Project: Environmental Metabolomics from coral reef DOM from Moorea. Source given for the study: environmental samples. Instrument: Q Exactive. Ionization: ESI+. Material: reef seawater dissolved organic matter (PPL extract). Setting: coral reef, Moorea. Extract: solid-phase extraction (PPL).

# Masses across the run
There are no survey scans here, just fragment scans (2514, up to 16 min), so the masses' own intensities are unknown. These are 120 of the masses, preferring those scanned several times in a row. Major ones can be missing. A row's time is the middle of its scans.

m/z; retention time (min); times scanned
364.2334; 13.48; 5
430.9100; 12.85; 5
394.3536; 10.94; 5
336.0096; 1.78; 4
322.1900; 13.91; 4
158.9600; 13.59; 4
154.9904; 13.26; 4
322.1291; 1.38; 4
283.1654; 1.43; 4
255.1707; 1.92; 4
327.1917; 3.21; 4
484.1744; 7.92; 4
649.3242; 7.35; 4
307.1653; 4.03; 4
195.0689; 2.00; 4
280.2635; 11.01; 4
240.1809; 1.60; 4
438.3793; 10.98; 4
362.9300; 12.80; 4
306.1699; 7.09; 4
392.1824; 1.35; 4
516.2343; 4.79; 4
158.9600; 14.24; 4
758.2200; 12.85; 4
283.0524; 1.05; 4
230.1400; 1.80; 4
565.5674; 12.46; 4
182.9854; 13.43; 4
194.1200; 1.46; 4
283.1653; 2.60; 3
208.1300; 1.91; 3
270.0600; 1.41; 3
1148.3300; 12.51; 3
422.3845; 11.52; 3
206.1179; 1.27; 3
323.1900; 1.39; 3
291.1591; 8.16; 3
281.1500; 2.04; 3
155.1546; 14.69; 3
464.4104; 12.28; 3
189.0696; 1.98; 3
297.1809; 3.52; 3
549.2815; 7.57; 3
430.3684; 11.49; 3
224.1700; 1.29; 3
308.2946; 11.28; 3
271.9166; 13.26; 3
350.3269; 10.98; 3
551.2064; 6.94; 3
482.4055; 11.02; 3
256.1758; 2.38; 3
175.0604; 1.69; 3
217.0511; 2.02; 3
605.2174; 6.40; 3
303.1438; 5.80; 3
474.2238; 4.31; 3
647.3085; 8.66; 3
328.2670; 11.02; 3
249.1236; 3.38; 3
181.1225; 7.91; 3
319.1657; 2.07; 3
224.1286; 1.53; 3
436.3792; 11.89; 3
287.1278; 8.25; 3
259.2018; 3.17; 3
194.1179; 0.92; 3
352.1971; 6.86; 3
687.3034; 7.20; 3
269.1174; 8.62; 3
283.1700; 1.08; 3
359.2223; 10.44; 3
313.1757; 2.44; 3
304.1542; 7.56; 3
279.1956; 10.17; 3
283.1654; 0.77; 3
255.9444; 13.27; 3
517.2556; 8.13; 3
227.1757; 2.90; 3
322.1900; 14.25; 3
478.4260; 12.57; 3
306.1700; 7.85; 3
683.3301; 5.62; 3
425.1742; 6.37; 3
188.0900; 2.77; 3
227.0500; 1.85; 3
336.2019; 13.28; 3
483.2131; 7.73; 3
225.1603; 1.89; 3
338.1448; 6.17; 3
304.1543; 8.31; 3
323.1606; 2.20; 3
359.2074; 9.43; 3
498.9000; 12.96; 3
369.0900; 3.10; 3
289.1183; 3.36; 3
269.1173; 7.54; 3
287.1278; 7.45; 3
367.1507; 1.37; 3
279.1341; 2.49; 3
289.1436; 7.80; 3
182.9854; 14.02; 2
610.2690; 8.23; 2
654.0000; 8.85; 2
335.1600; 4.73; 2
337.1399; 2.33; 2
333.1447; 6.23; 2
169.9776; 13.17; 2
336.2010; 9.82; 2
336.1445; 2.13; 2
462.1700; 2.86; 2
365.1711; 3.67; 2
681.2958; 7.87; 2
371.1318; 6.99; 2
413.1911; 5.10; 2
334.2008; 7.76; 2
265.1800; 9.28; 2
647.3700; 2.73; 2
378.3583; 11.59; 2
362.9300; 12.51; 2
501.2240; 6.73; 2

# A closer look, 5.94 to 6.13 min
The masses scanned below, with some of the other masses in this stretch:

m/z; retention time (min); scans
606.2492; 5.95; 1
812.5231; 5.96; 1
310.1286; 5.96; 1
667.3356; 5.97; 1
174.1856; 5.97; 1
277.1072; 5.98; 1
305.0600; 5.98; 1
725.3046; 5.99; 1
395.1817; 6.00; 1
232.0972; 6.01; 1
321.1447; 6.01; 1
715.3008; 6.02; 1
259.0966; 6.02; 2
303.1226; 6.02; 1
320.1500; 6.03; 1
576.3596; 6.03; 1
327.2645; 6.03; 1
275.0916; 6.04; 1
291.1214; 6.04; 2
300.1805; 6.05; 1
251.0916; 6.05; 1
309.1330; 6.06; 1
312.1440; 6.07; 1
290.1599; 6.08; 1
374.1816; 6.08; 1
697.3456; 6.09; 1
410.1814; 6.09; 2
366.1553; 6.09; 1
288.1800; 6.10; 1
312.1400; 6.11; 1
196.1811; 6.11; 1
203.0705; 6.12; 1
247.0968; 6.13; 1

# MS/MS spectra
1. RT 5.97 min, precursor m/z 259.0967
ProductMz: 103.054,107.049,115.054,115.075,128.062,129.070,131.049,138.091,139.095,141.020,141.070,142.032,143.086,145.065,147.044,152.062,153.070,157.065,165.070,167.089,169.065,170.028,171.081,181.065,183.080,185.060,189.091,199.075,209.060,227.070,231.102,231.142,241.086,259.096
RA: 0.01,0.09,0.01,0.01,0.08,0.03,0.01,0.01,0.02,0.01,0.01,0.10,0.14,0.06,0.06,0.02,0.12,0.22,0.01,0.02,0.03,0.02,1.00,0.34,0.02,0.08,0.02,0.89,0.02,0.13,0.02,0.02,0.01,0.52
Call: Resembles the [M+H-H2O]+ spectrum of Plumericin (CC=C1C(=O)OC23C=CC4C(C(=O)OC)=COC(OC12)C43, m/z 273.0757); the precursor differs by +H2 -O. Ion formula C15H15O4+. The link is tentative.
Fragment ions:
  m/z 115.054 C9H7+ loss of C6H8O4
  m/z 129.070 C10H9+ loss of C5H6O4
  m/z 141.070 C11H9+ loss of C4H6O4
  m/z 143.086 C11H11+ loss of C4H4O4
  m/z 145.065 C10H9O+ loss of C5H6O3
  m/z 157.065 C11H9O+ loss of C4H6O3
  m/z 169.065 C12H9O+ loss of C3H6O3
  m/z 171.081 C12H11O+ loss of C3H4O3
  m/z 181.065 C13H9O+ loss of C2H6O3
  m/z 185.060 C12H9O2+ loss of C3H6O2
  m/z 189.091 C12H13O2+ loss of C3H2O2
  m/z 199.075 C13H11O2+ loss of C2H4O2
  m/z 227.070 C14H11O3+ loss of CH4O
  m/z 231.102 C14H15O3+ loss of CO
  m/z 241.086 C15H13O3+ loss of H2O
  m/z 259.096 precursor

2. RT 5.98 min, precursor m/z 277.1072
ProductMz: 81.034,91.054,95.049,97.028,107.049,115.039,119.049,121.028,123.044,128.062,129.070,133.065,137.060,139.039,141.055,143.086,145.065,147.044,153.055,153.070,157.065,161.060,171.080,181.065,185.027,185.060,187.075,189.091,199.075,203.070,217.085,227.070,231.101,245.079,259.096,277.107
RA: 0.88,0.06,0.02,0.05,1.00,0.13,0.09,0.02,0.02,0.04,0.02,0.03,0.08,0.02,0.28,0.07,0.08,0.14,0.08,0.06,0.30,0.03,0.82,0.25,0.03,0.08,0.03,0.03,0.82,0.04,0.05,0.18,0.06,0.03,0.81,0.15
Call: Composition C15H17O5+; not identified further. (p = 1.00).
Fragment ions:
  m/z 81.034 C5H5O+ loss of C10H12O4
  m/z 91.054 C7H7+ loss of C8H10O5
  m/z 97.028 C5H5O2+ loss of C10H12O3
  m/z 107.049 C7H7O+ loss of C8H10O4
  m/z 115.039 C5H7O3+ loss of C10H10O2
  m/z 119.049 C8H7O+ loss of C7H10O4
  m/z 137.060 C8H9O2+ loss of C7H8O3
  m/z 141.055 C7H9O3+ loss of C8H8O2
  m/z 143.086 C11H11+ loss of C4H6O5
  m/z 145.065 C10H9O+ loss of C5H8O4
  m/z 147.044 C9H7O2+ loss of C6H10O3
  m/z 153.055 C8H9O3+ loss of C7H8O2
  m/z 153.070 C12H9+ loss of C3H8O5
  m/z 157.065 C11H9O+ loss of C4H8O4
  m/z 171.080 C12H11O+ loss of C3H6O4
  m/z 181.065 C13H9O+
  m/z 185.060 C12H9O2+ loss of C3H8O3
  m/z 199.075 C13H11O2+ loss of C2H6O3
  m/z 203.070 C12H11O3+ loss of C3H6O2
  m/z 217.085 C13H13O3+ loss of C2H4O2
  m/z 227.070 C14H11O3+
  m/z 231.101 C14H15O3+ loss of CH2O2
  m/z 259.096 C15H15O4+ loss of H2O
  m/z 277.107 precursor

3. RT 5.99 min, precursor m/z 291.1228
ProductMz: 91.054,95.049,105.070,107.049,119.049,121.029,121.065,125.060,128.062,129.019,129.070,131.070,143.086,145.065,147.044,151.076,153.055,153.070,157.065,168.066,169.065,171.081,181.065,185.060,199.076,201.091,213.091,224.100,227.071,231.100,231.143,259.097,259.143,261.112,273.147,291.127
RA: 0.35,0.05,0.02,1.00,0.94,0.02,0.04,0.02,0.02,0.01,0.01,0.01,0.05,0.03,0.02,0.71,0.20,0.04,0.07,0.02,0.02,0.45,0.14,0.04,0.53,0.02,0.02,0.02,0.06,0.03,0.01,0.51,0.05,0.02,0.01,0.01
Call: C16H19O5+; most likely C16H18O5 as [M+H]+. No structure assigned. (p = 0.93).
Fragment ions:
  m/z 91.054 C7H7+
  m/z 95.049 C6H7O+ loss of C10H12O4
  m/z 107.049 C7H7O+ loss of C9H12O4
  m/z 119.049 C8H7O+ loss of C8H12O4
  m/z 143.086 C11H11+ loss of C5H8O5
  m/z 151.076 C9H11O2+ loss of C7H8O3
  m/z 153.055 C8H9O3+ loss of C8H10O2
  m/z 157.065 C11H9O+ loss of C5H10O4
  m/z 171.081 C12H11O+ loss of C4H8O4
  m/z 181.065 C13H9O+
  m/z 185.060 C12H9O2+ loss of C4H10O3
  m/z 199.076 C13H11O2+ loss of C3H8O3
  m/z 227.071 C14H11O3+
  m/z 259.097 C15H15O4+ loss of CH4O
  m/z 291.127 precursor

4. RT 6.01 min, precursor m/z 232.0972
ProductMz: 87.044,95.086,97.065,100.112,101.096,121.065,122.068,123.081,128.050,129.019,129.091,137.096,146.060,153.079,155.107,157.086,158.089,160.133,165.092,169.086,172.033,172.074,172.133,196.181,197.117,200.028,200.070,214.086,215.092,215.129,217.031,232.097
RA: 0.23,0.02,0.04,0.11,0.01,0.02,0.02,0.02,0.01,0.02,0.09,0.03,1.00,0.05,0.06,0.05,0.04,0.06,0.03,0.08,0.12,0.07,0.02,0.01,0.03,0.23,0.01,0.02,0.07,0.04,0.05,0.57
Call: Tentative composition C13H14NO3+. (p = 0.56).
Fragment ions:
  m/z 87.044 C4H7O2+ loss of C9H7NO
  m/z 97.065 C6H9O+ loss of C7H5NO2
  m/z 146.060 C9H8NO+ loss of C4H6O2
  m/z 232.097 precursor

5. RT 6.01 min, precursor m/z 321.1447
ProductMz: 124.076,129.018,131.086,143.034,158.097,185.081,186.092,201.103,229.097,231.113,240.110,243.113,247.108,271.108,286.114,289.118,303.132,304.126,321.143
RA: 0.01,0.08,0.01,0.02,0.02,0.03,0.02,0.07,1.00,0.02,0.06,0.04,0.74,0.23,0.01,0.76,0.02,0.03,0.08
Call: C16H21N2O5+; most likely C16H20N2O5 as [M+H]+. No structure assigned. (p = 0.92).
Fragment ions:
  m/z 129.018 C5H5O4+ loss of C11H16N2O
  m/z 201.103 C12H13N2O+ loss of C4H8O4
  m/z 229.097 C13H13N2O2+ loss of C3H8O3
  m/z 247.108 C13H15N2O3+ loss of C3H6O2
  m/z 271.108 C15H15N2O3+
  m/z 289.118 C15H17N2O4+ loss of CH4O
  m/z 321.143 precursor

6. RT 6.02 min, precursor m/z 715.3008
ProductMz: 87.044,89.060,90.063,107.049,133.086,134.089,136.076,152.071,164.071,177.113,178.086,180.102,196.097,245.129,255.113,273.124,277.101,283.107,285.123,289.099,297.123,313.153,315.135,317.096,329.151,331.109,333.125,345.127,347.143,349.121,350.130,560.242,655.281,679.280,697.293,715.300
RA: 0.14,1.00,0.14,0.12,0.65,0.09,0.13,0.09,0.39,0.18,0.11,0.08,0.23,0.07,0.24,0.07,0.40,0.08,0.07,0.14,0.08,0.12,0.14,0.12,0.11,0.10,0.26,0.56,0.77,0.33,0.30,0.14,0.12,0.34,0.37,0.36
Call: Mass differences fit 2 H2O to 679.280, C2H4O2 to 655.281. Low-mass fragments fit 152.071 C8H10NO2+, 136.076 C8H10NO+, 133.086 C6H13O3+, 107.049 C7H7O+, 89.060 C4H9O2+, 87.044 C4H7O2+. Commonly read as 133.086 (polyethylene glycol unit), 89.060 (polyethylene glycol unit), though other structures fit. Candidate ion formulas, none certain: C35H47N4O10S+ 0.25. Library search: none.

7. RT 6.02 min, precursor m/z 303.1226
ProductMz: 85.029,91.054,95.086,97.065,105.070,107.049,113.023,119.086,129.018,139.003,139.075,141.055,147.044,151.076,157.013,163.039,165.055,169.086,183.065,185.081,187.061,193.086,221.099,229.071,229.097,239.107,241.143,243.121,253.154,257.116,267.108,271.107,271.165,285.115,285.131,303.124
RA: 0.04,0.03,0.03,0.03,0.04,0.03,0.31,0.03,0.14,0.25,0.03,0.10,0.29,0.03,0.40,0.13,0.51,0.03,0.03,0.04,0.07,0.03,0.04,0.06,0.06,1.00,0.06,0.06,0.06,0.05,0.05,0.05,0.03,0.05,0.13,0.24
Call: Tentative composition C17H19O5+. (p = 0.72).
Fragment ions:
  m/z 113.023 C5H5O3+ loss of C12H14O2
  m/z 129.018 C5H5O4+ loss of C12H14O
  m/z 141.055 C7H9O3+ loss of C10H10O2
  m/z 147.044 C9H7O2+ loss of C8H12O3
  m/z 157.013 C6H5O5+ loss of C11H14
  m/z 163.039 C9H7O3+ loss of C8H12O2
  m/z 165.055 C9H9O3+ loss of C8H10O2
  m/z 185.081 C9H13O4+ loss of C8H6O
  m/z 187.061 C8H11O5+ loss of C9H8
  m/z 239.107 C16H15O2+ loss of CH2O2 + H2O
  m/z 303.124 precursor

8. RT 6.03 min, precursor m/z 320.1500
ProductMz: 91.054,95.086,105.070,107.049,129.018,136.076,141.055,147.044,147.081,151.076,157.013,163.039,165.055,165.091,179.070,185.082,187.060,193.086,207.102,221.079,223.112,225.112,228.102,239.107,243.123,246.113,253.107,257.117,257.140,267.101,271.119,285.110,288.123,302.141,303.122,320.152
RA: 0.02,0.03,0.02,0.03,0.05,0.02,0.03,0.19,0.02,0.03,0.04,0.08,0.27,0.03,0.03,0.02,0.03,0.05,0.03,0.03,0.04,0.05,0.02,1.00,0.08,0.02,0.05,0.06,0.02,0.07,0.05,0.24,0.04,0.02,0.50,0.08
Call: Composition C17H22NO5+; not identified further. (p = 1.00).
Fragment ions:
  m/z 129.018 C5H5O4+ loss of C12H17NO
  m/z 147.044 C9H7O2+ loss of C8H15NO3
  m/z 163.039 C9H7O3+ loss of C8H15NO2
  m/z 165.055 C9H9O3+ loss of C8H13NO2
  m/z 193.086 C11H13O3+ loss of C6H9NO2
  m/z 225.112 C12H17O4+ loss of C5H5NO
  m/z 239.107 C16H15O2+
  m/z 243.123 C12H19O5+ loss of C5H3N
  m/z 253.107 C13H17O5+ loss of C4H5N
  m/z 257.117 C16H17O3+ loss of CH5NO2
  m/z 267.101 C17H15O3+ loss of 2 H2O + NH3
  m/z 303.122 C17H19O5+ loss of NH3
  m/z 320.152 precursor

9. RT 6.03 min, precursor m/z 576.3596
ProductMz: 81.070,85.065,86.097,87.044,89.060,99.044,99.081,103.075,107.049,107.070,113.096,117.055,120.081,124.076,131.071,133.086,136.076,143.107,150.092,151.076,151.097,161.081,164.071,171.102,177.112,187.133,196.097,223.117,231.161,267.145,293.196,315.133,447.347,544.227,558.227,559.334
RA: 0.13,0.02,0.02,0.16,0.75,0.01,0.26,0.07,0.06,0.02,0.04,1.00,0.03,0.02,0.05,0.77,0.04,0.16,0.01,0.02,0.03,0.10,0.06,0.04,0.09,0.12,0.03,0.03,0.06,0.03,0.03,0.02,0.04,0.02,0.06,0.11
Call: C25H54NO13+; most likely C25H50O13 as [M+NH4]+. No structure assigned. (p = 0.98).
Fragment ions:
  m/z 81.070 C6H9+
  m/z 87.044 C4H7O2+
  m/z 89.060 C4H9O2+
  m/z 99.081 C6H11O+
  m/z 103.075 C5H11O2+
  m/z 107.049 C7H7O+
  m/z 113.096 C7H13O+
  m/z 117.055 C5H9O3+
  m/z 131.071 C6H11O3+
  m/z 133.086 C6H13O3+
  m/z 143.107 C8H15O2+
  m/z 161.081 C7H13O4+
  m/z 164.071 C9H10NO2+
  m/z 171.102 C9H15O3+
  m/z 177.112 C8H17O4+
  m/z 187.133 C10H19O3+
  m/z 559.334 C25H51O13+ loss of NH3

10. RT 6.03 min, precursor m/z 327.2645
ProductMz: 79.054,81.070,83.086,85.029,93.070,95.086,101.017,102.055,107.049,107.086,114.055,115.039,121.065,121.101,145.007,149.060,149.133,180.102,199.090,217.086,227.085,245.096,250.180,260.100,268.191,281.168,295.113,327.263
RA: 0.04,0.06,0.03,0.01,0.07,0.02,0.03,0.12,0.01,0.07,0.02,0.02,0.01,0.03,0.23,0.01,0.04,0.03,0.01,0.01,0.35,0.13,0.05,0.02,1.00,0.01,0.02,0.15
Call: Composition C18H35N2O3+; not identified further. (p = 0.98).
Fragment ions:
  m/z 79.054 C6H7+
  m/z 81.070 C6H9+
  m/z 93.070 C7H9+
  m/z 102.055 C4H8NO2+
  m/z 107.086 C8H11+
  m/z 250.180 C15H24NO2+
  m/z 268.191 C15H26NO3+ loss of C3H9N
  m/z 327.263 precursor

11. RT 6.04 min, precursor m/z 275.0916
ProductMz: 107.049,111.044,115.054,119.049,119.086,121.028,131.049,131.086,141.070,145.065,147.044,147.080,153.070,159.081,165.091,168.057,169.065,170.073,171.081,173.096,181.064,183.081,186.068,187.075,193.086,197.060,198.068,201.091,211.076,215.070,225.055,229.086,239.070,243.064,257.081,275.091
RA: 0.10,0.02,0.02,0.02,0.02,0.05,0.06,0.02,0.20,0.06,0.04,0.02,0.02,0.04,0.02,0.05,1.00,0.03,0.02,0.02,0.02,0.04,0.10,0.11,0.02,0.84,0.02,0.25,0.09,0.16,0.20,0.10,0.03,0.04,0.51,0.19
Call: Composition C15H15O5+; not identified further. (p = 1.00).
Fragment ions:
  m/z 107.049 C7H7O+ loss of C8H8O4
  m/z 121.028 C7H5O2+ loss of C8H10O3
  m/z 131.049 C9H7O+ loss of C6H8O4
  m/z 141.070 C11H9+ loss of C4H6O5
  m/z 145.065 C10H9O+ loss of C5H6O4
  m/z 147.044 C9H7O2+ loss of C6H8O3
  m/z 159.081 C11H11O+ loss of C4H4O4
  m/z 169.065 C12H9O+ loss of C3H6O4
  m/z 183.081 C13H11O+ loss of C2H4O4
  m/z 186.068 C12H10O2+•
  m/z 187.075 C12H11O2+ loss of C3H4O3
  m/z 197.060 C13H9O2+ loss of C2H6O3
  m/z 201.091 C13H13O2+ loss of C2H2O3
  m/z 211.076 C14H11O2+ loss of CH2O2 + H2O
  m/z 215.070 C13H11O3+ loss of C2H4O2
  m/z 225.055 C14H9O3+
  m/z 229.086 C14H13O3+ loss of CH2O2
  m/z 257.081 C15H13O4+ loss of H2O
  m/z 275.091 precursor

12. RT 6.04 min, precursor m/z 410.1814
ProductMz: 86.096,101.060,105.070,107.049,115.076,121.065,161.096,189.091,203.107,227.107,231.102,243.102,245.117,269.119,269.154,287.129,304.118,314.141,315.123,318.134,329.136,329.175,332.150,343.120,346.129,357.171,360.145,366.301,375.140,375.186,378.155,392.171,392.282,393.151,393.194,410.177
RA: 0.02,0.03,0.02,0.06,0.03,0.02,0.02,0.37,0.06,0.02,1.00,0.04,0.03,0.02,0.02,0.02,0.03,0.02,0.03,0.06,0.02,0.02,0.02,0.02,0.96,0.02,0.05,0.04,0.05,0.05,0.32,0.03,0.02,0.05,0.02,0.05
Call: Composition C20H28NO8+; not identified further. (p = 0.98).
Fragment ions:
  m/z 107.049 C7H7O+
  m/z 189.091 C12H13O2+
  m/z 203.107 C13H15O2+
  m/z 231.102 C14H15O3+ loss of C6H13NO5
  m/z 318.134 C17H20NO5+ loss of C3H8O3
  m/z 346.129 C18H20NO6+
  m/z 360.145 C19H22NO6+
  m/z 378.155 C19H24NO7+ loss of CH4O
  m/z 410.177 precursor

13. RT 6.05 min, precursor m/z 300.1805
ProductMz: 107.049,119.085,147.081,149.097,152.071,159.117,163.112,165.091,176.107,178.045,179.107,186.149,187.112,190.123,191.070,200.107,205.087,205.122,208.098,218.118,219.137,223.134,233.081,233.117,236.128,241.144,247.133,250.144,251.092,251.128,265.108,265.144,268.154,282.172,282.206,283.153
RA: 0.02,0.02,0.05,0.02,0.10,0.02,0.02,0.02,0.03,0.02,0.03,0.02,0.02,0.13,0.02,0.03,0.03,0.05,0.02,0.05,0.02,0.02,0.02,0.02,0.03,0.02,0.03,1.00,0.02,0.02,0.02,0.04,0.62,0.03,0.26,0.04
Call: Composition C15H26NO5+; not identified further. (p = 1.00).
Fragment ions:
  m/z 147.081 C10H11O+
  m/z 152.071 C8H10NO2+ loss of C7H16O3
  m/z 190.123 C12H16NO+
  m/z 205.122 C13H17O2+
  m/z 218.118 C13H16NO2+
  m/z 250.144 C14H20NO3+
  m/z 265.144 C15H21O4+ loss of H2O + NH3
  m/z 268.154 C14H22NO4+ loss of CH4O
  m/z 283.153 C15H23O5+ loss of NH3

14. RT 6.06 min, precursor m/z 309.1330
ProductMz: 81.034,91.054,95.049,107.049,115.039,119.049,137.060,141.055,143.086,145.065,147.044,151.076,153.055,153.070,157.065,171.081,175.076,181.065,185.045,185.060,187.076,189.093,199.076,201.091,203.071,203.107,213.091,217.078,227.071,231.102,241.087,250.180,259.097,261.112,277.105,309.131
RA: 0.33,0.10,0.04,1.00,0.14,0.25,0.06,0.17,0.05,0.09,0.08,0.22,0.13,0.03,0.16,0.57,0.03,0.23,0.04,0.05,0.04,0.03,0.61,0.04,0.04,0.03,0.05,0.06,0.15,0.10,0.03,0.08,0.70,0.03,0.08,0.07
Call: C16H21O6+; most likely C16H20O6 as [M+H]+. No structure assigned. (p = 0.84).
Fragment ions:
  m/z 81.034 C5H5O+
  m/z 91.054 C7H7+
  m/z 107.049 C7H7O+
  m/z 115.039 C5H7O3+ loss of C11H14O3
  m/z 119.049 C8H7O+ loss of C8H14O5
  m/z 137.060 C8H9O2+ loss of C8H12O4
  m/z 141.055 C7H9O3+ loss of C9H12O3
  m/z 143.086 C11H11+ loss of C5H10O6
  m/z 145.065 C10H9O+ loss of C6H12O5
  m/z 147.044 C9H7O2+ loss of C7H14O4
  m/z 151.076 C9H11O2+ loss of C7H10O4
  m/z 153.055 C8H9O3+ loss of C8H12O3
  m/z 157.065 C11H9O+ loss of C5H12O5
  m/z 171.081 C12H11O+ loss of C4H10O5
  m/z 181.065 C13H9O+
  m/z 187.076 C12H11O2+ loss of C4H10O4
  m/z 199.076 C13H11O2+
  m/z 213.091 C14H13O2+
  m/z 227.071 C14H11O3+
  m/z 231.102 C14H15O3+ loss of C2H6O3
  m/z 259.097 C15H15O4+
  m/z 309.131 precursor

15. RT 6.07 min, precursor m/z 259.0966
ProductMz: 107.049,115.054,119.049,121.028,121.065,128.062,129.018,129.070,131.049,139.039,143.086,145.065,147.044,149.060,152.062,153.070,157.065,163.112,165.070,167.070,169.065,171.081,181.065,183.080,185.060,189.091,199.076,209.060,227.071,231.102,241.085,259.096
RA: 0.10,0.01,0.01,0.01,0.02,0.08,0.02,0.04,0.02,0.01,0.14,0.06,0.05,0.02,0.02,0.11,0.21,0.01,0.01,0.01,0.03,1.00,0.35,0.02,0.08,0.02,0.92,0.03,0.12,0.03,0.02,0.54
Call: Composition C15H15O4+; not identified further. (p = 1.00).
Fragment ions:
  m/z 107.049 C7H7O+ loss of C8H8O3
  m/z 143.086 C11H11+ loss of C4H4O4
  m/z 145.065 C10H9O+ loss of C5H6O3
  m/z 147.044 C9H7O2+ loss of C6H8O2
  m/z 153.070 C12H9+ loss of C3H6O4
  m/z 157.065 C11H9O+ loss of C4H6O3
  m/z 171.081 C12H11O+ loss of C3H4O3
  m/z 181.065 C13H9O+ loss of C2H6O3
  m/z 185.060 C12H9O2+ loss of C3H6O2
  m/z 199.076 C13H11O2+ loss of C2H4O2
  m/z 227.071 C14H11O3+ loss of CH4O
  m/z 259.096 precursor

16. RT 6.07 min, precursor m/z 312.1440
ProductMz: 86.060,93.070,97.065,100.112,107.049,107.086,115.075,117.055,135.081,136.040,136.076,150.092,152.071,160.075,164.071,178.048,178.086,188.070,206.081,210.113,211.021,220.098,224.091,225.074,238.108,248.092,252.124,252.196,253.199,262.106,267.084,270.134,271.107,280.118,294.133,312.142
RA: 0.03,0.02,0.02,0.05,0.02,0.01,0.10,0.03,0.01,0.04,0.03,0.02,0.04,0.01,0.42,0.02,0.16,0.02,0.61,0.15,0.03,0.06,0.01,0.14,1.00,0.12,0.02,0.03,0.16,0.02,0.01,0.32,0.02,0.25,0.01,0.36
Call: C15H22NO6+; most likely C15H21NO6 as [M+H]+. No structure assigned. (p = 0.96).
Fragment ions:
  m/z 100.112 C6H14N+
  m/z 115.075 C6H11O2+ loss of C9H11NO4
  m/z 136.040 C7H6NO2+ loss of C8H16O4
  m/z 152.071 C8H10NO2+ loss of C7H12O4
  m/z 164.071 C9H10NO2+ loss of C6H12O4
  m/z 178.086 C10H12NO2+ loss of C5H10O4
  m/z 206.081 C11H12NO3+ loss of C4H10O3
  m/z 210.113 C11H16NO3+ loss of C4H6O3
  m/z 220.098 C12H14NO3+ loss of C3H8O3
  m/z 238.108 C12H16NO4+ loss of C3H6O2
  m/z 248.092 C13H14NO4+
  m/z 270.134 C13H20NO5+ loss of C2H2O
  m/z 280.118 C14H18NO5+ loss of CH4O
  m/z 312.142 precursor

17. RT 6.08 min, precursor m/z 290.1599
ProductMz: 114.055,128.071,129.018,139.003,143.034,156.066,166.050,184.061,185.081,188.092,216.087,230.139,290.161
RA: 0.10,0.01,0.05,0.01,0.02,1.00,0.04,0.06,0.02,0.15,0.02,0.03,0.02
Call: C13H24NO6+; most likely C13H23NO6 as [M+H]+. No structure assigned. (p = 0.95).
Fragment ions:
  m/z 114.055 C5H8NO2+ loss of C8H16O4
  m/z 129.018 C5H5O4+ loss of C8H19NO2
  m/z 156.066 C7H10NO3+ loss of C6H14O3
  m/z 188.092 C8H14NO4+ loss of C5H10O2
  m/z 290.161 precursor

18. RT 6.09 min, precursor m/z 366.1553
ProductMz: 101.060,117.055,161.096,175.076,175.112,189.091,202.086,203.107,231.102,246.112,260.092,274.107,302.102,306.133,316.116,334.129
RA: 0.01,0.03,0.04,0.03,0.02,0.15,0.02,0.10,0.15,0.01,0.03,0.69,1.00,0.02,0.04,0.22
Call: Composition C18H24NO7+; not identified further. (p = 0.95).
Fragment ions:
  m/z 161.096 C11H13O+
  m/z 189.091 C12H13O2+ loss of C6H11NO5
  m/z 203.107 C13H15O2+ loss of C5H9NO5
  m/z 231.102 C14H15O3+ loss of C4H9NO4
  m/z 274.107 C15H16NO4+ loss of C3H8O3
  m/z 302.102 C16H16NO5+
  m/z 334.129 C17H20NO6+ loss of CH4O

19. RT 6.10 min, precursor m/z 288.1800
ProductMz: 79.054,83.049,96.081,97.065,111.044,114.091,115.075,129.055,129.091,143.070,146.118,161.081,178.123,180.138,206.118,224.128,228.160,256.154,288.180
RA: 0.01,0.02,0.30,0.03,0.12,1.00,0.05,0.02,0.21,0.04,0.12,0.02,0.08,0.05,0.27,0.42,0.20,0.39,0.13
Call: C14H26NO5+; most likely C14H25NO5 as [M+H]+. No structure assigned. (p = 1.00). Class: Fatty Acyls.
Possible structures for C14H25NO5 [M+H]+ (probability):
  0.10 COC(=O)CCCCCNC(=O)CCCCCC(=O)O (in silico)
  0.05 COC(=O)CCCCCNC(=O)CCCCC(=O)OC (in silico)
  0.85 something else
Fragment ions:
  m/z 96.081 C6H10N+ loss of C8H16O5
  m/z 111.044 C6H7O2+ loss of C8H19NO3
  m/z 114.091 C6H12NO+ loss of C8H14O4
  m/z 115.075 C6H11O2+ loss of C8H15NO3
  m/z 129.091 C7H13O2+ loss of C7H13NO3
  m/z 146.118 C7H16NO2+ loss of C7H10O3
  m/z 178.123 C11H16NO+
  m/z 180.138 C11H18NO+ loss of C3H8O4
  m/z 206.118 C12H16NO2+
  m/z 224.128 C12H18NO3+
  m/z 228.160 C12H22NO3+ loss of C2H4O2
  m/z 256.154 C13H22NO4+ loss of CH4O
  m/z 288.180 precursor

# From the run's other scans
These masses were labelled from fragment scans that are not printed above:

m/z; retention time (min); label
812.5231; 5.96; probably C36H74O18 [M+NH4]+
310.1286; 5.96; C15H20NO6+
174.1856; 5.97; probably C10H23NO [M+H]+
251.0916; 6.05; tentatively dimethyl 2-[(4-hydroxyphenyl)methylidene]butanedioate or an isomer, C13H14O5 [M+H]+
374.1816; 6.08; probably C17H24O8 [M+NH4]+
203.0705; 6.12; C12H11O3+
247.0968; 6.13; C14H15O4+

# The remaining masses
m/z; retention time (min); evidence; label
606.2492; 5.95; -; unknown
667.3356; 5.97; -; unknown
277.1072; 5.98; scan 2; C15H17O5+
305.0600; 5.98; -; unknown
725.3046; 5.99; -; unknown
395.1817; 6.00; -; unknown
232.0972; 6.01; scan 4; tentatively C13H14NO3+
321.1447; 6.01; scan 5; probably C16H20N2O5 [M+H]+
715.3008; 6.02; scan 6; unknown
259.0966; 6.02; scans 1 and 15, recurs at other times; C15H15O4+ (perhaps background, or a peak's tail)
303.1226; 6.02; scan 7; tentatively C17H19O5+
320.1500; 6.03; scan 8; C17H22NO5+
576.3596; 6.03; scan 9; probably C25H50O13 [M+NH4]+
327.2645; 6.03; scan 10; C18H35N2O3+
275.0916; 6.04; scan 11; C15H15O5+
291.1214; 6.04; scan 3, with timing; probably [M+H-H2O]+ of the molecule that gives 309.1330 (C16H20O6)
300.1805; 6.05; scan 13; C15H26NO5+
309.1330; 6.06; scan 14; probably C16H20O6 [M+H]+
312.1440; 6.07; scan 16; probably C15H21NO6 [M+H]+
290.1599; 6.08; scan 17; probably C13H23NO6 [M+H]+
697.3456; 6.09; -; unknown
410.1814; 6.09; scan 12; C20H28NO8+
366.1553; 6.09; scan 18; C18H24NO7+
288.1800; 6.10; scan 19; probably C14H25NO5 [M+H]+
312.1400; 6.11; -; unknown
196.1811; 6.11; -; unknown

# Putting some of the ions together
- At 6.06 min, 2 masses probably come from one molecule, C16H20O6: 309.1330 [M+H]+ and 291.1214 [M+H-H2O]+.